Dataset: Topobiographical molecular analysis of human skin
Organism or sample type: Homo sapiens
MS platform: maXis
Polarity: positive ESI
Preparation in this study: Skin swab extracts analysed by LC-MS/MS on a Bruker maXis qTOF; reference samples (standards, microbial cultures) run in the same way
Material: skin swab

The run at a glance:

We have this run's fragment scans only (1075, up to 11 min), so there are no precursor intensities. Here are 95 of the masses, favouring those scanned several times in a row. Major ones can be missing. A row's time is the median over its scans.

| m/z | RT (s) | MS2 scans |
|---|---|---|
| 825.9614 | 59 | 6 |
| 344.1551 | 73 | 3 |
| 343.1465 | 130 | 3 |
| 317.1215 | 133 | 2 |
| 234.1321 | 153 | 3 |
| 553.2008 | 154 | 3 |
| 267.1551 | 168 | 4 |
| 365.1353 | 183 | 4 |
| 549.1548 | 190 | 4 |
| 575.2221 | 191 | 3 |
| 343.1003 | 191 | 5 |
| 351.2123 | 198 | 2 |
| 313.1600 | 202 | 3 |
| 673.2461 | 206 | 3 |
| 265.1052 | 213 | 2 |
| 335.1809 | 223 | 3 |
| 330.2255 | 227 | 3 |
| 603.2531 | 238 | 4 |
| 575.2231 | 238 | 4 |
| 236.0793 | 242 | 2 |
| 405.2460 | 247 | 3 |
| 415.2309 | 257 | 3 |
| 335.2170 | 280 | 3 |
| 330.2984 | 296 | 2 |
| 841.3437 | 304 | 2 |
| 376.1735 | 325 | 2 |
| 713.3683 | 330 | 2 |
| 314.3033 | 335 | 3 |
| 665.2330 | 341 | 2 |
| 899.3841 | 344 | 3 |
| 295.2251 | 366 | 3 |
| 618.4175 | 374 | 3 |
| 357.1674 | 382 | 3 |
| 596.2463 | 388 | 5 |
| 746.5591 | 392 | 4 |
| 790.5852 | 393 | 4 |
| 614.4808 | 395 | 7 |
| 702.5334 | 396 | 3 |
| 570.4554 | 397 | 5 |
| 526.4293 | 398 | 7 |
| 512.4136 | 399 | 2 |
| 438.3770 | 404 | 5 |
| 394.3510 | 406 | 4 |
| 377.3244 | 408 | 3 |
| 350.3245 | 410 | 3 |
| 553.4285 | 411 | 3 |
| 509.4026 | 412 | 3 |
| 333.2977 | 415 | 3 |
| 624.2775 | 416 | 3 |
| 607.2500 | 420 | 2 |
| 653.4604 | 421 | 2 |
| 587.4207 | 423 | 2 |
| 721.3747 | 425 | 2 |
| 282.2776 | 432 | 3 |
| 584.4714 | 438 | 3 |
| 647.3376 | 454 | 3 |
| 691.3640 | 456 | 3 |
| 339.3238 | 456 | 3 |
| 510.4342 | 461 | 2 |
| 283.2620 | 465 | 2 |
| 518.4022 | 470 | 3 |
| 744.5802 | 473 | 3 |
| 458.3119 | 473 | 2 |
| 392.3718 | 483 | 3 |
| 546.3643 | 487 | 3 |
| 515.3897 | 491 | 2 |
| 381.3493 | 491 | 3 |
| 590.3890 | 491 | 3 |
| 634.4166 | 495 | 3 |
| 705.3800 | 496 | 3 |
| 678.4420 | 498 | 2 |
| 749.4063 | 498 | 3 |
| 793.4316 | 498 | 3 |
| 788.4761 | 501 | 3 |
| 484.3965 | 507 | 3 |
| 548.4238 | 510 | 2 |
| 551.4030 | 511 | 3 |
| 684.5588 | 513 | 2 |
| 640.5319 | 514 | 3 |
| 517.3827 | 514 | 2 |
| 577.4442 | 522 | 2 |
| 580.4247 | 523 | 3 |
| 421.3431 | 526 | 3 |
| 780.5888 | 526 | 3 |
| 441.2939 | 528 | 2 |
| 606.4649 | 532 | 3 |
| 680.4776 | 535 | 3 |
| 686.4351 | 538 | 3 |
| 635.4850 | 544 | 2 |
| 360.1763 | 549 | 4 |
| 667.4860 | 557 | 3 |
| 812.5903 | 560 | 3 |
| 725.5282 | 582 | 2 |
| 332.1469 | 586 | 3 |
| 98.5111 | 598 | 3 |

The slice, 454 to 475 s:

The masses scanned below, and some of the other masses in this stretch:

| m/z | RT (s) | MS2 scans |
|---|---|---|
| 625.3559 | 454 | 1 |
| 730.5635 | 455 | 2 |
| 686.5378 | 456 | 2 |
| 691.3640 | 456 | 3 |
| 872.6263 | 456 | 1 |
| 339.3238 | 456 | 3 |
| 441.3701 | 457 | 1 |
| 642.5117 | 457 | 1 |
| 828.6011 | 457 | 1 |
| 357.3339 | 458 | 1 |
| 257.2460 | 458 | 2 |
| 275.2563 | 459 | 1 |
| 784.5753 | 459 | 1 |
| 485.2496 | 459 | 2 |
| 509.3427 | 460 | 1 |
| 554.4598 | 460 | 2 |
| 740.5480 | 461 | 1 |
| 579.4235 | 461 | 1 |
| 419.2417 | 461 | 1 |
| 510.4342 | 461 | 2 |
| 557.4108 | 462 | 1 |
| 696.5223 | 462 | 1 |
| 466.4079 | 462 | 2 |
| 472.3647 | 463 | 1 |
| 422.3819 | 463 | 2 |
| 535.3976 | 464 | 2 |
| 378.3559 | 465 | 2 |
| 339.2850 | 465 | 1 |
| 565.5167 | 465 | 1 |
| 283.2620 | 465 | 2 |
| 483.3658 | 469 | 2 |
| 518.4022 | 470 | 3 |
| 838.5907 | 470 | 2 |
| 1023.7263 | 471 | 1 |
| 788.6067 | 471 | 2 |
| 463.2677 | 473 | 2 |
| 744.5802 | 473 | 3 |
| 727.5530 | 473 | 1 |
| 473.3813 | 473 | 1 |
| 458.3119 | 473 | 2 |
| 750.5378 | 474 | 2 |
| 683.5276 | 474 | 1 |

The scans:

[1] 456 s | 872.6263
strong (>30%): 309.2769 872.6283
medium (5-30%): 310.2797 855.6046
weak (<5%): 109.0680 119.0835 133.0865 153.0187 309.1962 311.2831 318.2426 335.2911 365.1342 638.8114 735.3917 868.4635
Tentative composition C44H90NO15+. Confidence 0.50.
Assigned peaks:
- 872.6283 C44H90NO15+ precursor
- 855.6046 C44H87O15+
- 309.2769 C20H37O2+
Ranked candidates for C44H86O15 [M+NH4]+:
- CCCCCCCCC=CCCCCCCCC(=O)OCCOCCOCCOCCOCCOCCOCCOCCOCCOCCOCCOCCOCCO (in silico) (0.22)
- none of these (0.78)

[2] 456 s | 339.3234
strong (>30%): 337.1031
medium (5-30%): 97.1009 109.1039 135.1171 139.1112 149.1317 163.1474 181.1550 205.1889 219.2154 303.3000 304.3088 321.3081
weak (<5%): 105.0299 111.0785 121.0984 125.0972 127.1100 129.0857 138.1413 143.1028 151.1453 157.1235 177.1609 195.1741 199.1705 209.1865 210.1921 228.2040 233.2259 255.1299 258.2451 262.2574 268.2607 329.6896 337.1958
Tentative composition C22H43O2+. This scan alone may not settle the call. Some main peaks are unassigned, so the spectrum may be mixed.

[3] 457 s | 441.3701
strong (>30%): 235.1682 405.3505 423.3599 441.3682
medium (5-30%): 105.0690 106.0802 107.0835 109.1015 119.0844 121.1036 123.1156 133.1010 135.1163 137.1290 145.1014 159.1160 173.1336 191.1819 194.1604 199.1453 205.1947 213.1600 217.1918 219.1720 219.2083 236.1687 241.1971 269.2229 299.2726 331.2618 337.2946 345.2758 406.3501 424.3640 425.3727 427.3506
Tentative composition C30H49O2+. Confidence 0.83.
Assigned peaks:
- 441.3682 C30H49O2+ precursor
- 427.3506 C29H47O2+
- 423.3599 C30H47O+
- 405.3505 C30H45+
- 345.2758 C23H37O2+
- 331.2618 C22H35O2+
- 299.2726 C22H35+
- 269.2229 C20H29+
- 235.1682 C15H23O2+
- 219.2083 C16H27+
- 219.1720 C15H23O+
- 217.1918 C16H25+
- 205.1947 C15H25+
- 199.1453 C15H19+
- 173.1336 C13H17+
- 159.1160 C12H15+
- 145.1014 C11H13+
- 135.1163 C10H15+
- 133.1010 C10H13+
- 123.1156 C9H15+
- 119.0844 C9H11+
- 109.1015 C8H13+
- 107.0835 C8H11+
- 105.0690 C8H9+

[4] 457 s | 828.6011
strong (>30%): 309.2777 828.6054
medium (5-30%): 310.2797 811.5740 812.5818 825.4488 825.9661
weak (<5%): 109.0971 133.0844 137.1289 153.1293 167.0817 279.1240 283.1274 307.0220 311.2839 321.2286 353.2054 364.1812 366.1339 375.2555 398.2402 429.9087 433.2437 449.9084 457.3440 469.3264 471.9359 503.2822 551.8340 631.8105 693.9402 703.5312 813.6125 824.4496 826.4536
Tentatively CCCCCCCCC=CCCCCCCCC(=O)OCCOCCOCCOCCOCCOCCOCCOCCOCCOCCOCCOCCO or a related isomer (C42H82O14, [M+NH4]+). This scan alone may not settle the call. Confidence 0.52.
Assigned peaks:
- 828.6054 C42H86NO14+ precursor
- 811.5740 C42H83O14+
- 309.2777 C20H37O2+
- 133.0844 C6H13O3+

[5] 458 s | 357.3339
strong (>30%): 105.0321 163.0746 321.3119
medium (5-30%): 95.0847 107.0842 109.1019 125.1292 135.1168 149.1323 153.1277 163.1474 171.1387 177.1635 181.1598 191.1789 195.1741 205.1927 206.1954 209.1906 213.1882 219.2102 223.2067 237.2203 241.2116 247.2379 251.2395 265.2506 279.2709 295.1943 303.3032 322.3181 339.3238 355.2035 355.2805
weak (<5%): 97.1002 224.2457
Ion C22H45O3+, likely [M+H]+ of C22H44O3; structure open.

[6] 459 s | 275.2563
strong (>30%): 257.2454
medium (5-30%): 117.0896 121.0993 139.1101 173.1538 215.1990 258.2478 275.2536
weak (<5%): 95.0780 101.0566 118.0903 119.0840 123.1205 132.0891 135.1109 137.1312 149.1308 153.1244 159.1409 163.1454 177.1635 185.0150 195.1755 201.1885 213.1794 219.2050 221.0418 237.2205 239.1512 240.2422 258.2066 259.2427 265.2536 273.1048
Tentative composition C16H35O3+. This ion alone may not settle the call. Confidence 0.56.
Assigned peaks:
- 275.2536 C16H35O3+ precursor
- 257.2454 C16H33O2+
- 215.1990 C13H27O2+
- 177.1635 C13H21+
- 173.1538 C10H21O2+
- 139.1101 C9H15O+
- 121.0993 C9H13+
- 117.0896 C6H13O2+

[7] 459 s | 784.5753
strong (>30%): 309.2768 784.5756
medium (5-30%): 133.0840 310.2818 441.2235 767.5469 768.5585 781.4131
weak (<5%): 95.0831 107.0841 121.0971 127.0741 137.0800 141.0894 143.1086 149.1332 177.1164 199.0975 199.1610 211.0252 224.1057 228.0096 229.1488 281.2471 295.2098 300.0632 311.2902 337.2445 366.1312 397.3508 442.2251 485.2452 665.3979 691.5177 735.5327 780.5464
Ion C40H82NO13+, likely [M+NH4]+ of C40H78O13; structure open. Confidence 0.74.
Assigned peaks:
- 784.5756 C40H82NO13+ precursor
- 767.5469 C40H79O13+
- 309.2768 C20H37O2+
- 133.0840 C6H13O3+
- 95.0831 C7H11+
Ranked candidates for C40H78O13 [M+NH4]+:
- CCCCCCCCC=CCCCCCCCC(=O)OCCOCCOCCOCCOCCOCCOCCOCCOCCOCCOCCO (in silico) (0.20)
- none of these (0.80)

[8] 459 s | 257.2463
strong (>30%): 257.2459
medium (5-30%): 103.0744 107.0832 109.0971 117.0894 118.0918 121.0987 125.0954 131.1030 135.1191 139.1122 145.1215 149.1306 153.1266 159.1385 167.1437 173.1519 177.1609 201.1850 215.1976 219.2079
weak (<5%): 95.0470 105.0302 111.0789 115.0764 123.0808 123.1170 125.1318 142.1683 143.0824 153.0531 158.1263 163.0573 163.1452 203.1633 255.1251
Tentative composition C16H33O2+. Confidence 0.90. Class: Fatty Acyls.
Assigned peaks:
- 257.2459 C16H33O2+ precursor
- 215.1976 C13H27O2+
- 201.1850 C12H25O2+
- 177.1609 C13H21+
- 173.1519 C10H21O2+
- 159.1385 C9H19O2+
- 145.1215 C8H17O2+
- 139.1122 C9H15O+
- 125.1318 C9H17+
- 125.0954 C8H13O+
- 123.1170 C9H15+
- 121.0987 C9H13+
- 117.0894 C6H13O2+
- 115.0764 C6H11O2+
- 111.0789 C7H11O+
- 107.0832 C8H11+
- 103.0744 C5H11O2+
Ranked candidates for C16H32O2 [M+H]+:
- Methyl pentadecanoate, CCCCCCCCCCCCCCC(=O)OC (0.25)
- none of these (0.75)

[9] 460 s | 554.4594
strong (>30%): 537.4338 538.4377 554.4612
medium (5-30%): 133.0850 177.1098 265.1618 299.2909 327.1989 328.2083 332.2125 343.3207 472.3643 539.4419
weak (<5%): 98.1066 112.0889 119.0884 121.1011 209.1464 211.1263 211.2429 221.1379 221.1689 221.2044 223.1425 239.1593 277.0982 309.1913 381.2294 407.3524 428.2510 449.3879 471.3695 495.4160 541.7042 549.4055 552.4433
Tentatively CCCCCCCCCCCCCCCOCCOCCOCCOCCOCCOCCOCCO or a related isomer (C29H60O8, [M+NH4]+). Confidence 0.62. Class: Organooxygen compounds.
Assigned peaks:
- 554.4612 C29H64NO8+ precursor
- 537.4338 C29H61O8+
- 327.1989 C14H31O8+
- 299.2909 C19H39O2+
- 265.1618 C12H25O6+
- 121.1011 C9H13+

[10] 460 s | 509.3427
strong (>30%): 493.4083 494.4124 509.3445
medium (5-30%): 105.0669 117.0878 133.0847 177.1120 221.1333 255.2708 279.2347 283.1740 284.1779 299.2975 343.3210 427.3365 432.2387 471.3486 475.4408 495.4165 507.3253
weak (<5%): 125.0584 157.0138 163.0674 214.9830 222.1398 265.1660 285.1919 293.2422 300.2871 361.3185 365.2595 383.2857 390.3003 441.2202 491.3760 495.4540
The ion is C27H50NaO7+. This ion alone may not settle the call. Some main peaks are unassigned, so the spectrum may be mixed.

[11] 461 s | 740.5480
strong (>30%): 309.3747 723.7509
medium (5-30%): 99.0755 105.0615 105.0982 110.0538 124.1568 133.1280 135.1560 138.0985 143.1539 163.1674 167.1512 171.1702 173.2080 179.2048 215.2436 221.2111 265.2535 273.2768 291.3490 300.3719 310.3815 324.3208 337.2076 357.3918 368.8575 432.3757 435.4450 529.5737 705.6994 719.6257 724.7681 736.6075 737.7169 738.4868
Tentative composition C38H78NO12+. This scan alone may not settle the call. Some main peaks are unassigned, so the spectrum may be mixed.

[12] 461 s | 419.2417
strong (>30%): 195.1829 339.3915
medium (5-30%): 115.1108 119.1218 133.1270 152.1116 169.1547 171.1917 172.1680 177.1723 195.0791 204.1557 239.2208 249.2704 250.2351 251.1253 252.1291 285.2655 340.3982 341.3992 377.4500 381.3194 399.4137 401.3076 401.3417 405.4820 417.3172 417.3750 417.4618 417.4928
Tentative composition C19H40NaO6S+. This ion alone may not settle the call. Some main peaks are unassigned, so the spectrum may be mixed.

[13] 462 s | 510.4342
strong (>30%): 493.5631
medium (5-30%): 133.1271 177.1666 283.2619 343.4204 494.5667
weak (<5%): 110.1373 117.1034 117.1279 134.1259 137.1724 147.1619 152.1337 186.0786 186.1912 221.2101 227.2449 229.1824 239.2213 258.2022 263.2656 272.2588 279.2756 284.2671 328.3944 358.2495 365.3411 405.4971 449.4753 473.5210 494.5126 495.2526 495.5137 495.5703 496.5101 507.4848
The ion is C27H60NO7+. This scan alone may not settle the call. Some main peaks are unassigned, so the spectrum may be mixed.

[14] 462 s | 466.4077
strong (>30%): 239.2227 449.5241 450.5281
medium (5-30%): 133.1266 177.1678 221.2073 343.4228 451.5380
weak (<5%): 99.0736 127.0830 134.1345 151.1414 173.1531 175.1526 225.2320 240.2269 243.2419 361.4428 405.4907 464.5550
Tentative composition C25H56NO6+. This scan alone may not settle the call. Some main peaks are unassigned, so the spectrum may be mixed.

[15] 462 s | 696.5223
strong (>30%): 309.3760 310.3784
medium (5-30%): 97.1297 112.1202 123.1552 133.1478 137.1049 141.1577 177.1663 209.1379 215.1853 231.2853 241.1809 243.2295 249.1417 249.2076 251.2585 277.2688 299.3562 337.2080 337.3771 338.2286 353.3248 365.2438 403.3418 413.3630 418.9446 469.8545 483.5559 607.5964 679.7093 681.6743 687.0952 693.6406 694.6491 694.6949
The ion is C36H74NO11+. This scan alone may not settle the call. Some main peaks are unassigned, so the spectrum may be mixed.

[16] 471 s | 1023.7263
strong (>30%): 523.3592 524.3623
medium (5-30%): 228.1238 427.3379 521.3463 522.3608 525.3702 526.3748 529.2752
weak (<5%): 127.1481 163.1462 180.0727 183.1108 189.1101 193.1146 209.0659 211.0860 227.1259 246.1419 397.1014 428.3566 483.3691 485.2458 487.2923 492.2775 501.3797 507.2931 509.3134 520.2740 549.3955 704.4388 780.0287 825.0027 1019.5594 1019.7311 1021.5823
Tentative composition C56H104NaO14+. This scan alone may not settle the call. Some main peaks are unassigned, so the spectrum may be mixed.

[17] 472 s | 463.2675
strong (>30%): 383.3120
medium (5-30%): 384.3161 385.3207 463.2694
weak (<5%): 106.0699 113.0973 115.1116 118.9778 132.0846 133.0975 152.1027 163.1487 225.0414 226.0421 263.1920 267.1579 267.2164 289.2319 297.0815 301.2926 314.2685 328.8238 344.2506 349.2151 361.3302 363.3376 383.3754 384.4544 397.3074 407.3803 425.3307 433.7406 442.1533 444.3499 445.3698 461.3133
Tentatively 2-[2-(2-pentadecoxyethoxy)ethoxy]ethyl hydrogen sulfate, CCCCCCCCCCCCCCCOCCOCCOCCOS(=O)(=O)O or a related isomer (C21H44O7S, [M+Na]+). Confidence 0.64. Class: Organic sulfuric acids and derivatives.
Assigned peaks:
- 463.2694 C21H44NaO7S+ precursor
- 383.3120 C21H44NaO4+

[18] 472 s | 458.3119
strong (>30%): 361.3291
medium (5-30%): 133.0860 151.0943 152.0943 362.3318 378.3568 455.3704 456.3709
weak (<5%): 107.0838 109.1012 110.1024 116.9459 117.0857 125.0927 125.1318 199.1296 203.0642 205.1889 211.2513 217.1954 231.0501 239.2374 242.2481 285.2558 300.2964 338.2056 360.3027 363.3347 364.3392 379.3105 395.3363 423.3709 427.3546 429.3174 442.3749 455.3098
Appears at about the same time as scan 17, and the two masses fit one molecule, C21H44O7S, as [M+Na]+ there and [M+NH4]+ here. Tentatively 2-[2-(2-pentadecoxyethoxy)ethoxy]ethyl hydrogen sulfate, CCCCCCCCCCCCCCCOCCOCCOCCOS(=O)(=O)O or a related isomer (C21H44O7S, [M+NH4]+). Confidence 0.57. Class: Organic sulfuric acids and derivatives. This scan alone may not settle the call.
Assigned peaks:
- 361.3291 C21H45O4+
- 239.2374 C16H31O+
- 151.0943 C6H15O4+
- 133.0860 C6H13O3+
- 125.1318 C9H17+

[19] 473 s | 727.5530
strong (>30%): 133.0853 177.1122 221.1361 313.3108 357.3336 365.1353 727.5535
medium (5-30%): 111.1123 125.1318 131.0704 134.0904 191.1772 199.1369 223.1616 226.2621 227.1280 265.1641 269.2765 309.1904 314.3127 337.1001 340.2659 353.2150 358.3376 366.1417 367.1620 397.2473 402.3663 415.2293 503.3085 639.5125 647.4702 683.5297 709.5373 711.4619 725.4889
The ion is C38H79O12+. This ion alone may not settle the call. Confidence 0.91.
Assigned peaks:
- 727.5535 C38H79O12+ precursor
- 709.5373 C38H77O11+
- 683.5297 C36H75O11+
- 647.4702 C35H67O10+
- 503.3085 C22H47O12+
- 367.1620 C15H27O10+
- 357.3336 C22H45O3+
- 353.2150 C16H33O8+
- 313.3108 C20H41O2+
- 309.1904 C14H29O7+
- 265.1641 C12H25O6+
- 227.1280 C12H19O4+
- 221.1361 C10H21O5+
- 191.1772 C14H23+
- 177.1122 C8H17O4+
- 133.0853 C6H13O3+
- 131.0704 C6H11O3+
- 125.1318 C9H17+

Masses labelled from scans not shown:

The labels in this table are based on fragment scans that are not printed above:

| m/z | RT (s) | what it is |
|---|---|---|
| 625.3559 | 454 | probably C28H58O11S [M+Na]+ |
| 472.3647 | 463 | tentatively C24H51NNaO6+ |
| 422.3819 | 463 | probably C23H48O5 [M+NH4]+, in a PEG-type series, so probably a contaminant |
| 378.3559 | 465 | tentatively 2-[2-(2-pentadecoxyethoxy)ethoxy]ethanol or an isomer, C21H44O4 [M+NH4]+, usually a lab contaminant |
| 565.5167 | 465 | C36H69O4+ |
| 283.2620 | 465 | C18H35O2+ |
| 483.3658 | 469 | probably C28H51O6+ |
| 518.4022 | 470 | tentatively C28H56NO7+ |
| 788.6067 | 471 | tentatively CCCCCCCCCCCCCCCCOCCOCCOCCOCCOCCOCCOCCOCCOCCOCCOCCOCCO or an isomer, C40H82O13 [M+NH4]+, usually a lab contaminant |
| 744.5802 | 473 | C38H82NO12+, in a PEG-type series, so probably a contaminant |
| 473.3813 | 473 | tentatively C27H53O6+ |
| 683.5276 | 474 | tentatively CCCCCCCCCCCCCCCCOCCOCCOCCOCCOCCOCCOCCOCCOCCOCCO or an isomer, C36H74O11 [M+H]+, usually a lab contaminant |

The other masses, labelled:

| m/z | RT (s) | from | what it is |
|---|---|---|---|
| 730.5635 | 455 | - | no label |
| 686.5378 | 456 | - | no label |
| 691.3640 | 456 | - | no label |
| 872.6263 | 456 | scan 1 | tentatively C44H90NO15+ |
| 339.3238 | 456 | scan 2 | tentatively C22H43O2+ (the spectrum may be mixed) |
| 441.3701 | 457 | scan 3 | tentatively C30H49O2+ |
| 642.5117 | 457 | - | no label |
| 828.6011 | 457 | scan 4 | tentatively CCCCCCCCC=CCCCCCCCC(=O)OCCOCCOCCOCCOCCOCCOCCOCCOCCOCCOCCOCCO or an isomer, C42H82O14 [M+NH4]+, usually a lab contaminant |
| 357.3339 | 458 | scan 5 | probably C22H44O3 [M+H]+ |
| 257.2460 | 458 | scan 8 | tentatively C16H33O2+ |
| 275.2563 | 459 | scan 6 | tentatively C16H35O3+ |
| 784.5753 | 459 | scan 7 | probably C40H78O13 [M+NH4]+ |
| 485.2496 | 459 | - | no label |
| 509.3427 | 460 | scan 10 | probably C27H50NaO7+ (the spectrum may be mixed) |
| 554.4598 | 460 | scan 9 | tentatively CCCCCCCCCCCCCCCOCCOCCOCCOCCOCCOCCOCCO or an isomer, C29H60O8 [M+NH4]+, usually a lab contaminant |
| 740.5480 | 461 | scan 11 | tentatively C38H78NO12+ (the spectrum may be mixed) |
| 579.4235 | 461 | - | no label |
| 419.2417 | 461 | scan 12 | tentatively C19H40NaO6S+ (the spectrum may be mixed) |
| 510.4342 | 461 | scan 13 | probably C27H60NO7+ (the spectrum may be mixed), in a PEG-type series, so probably a contaminant |
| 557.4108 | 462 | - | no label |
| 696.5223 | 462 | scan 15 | probably C36H74NO11+ (the spectrum may be mixed) |
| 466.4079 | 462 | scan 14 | tentatively C25H56NO6+ (the spectrum may be mixed), in a PEG-type series, so probably a contaminant |
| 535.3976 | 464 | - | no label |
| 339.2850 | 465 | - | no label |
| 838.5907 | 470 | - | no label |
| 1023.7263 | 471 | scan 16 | tentatively C56H104NaO14+ (the spectrum may be mixed) |
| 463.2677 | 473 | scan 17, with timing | probably [M+Na]+ of the molecule that gives 458.3119 (C21H44O7S), usually a lab contaminant |
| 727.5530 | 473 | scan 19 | probably C38H79O12+, in a PEG-type series, so probably a contaminant |
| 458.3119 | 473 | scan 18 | tentatively 2-[2-(2-pentadecoxyethoxy)ethoxy]ethyl hydrogen sulfate or an isomer, C21H44O7S [M+NH4]+, usually a lab contaminant |
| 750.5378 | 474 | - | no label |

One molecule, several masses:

- At 473 s, 2 masses probably come from one molecule, tentatively 2-[2-(2-pentadecoxyethoxy)ethoxy]ethyl hydrogen sulfate or an isomer (C21H44O7S), usually a lab contaminant: 458.3119 [M+NH4]+ and 463.2677 [M+Na]+.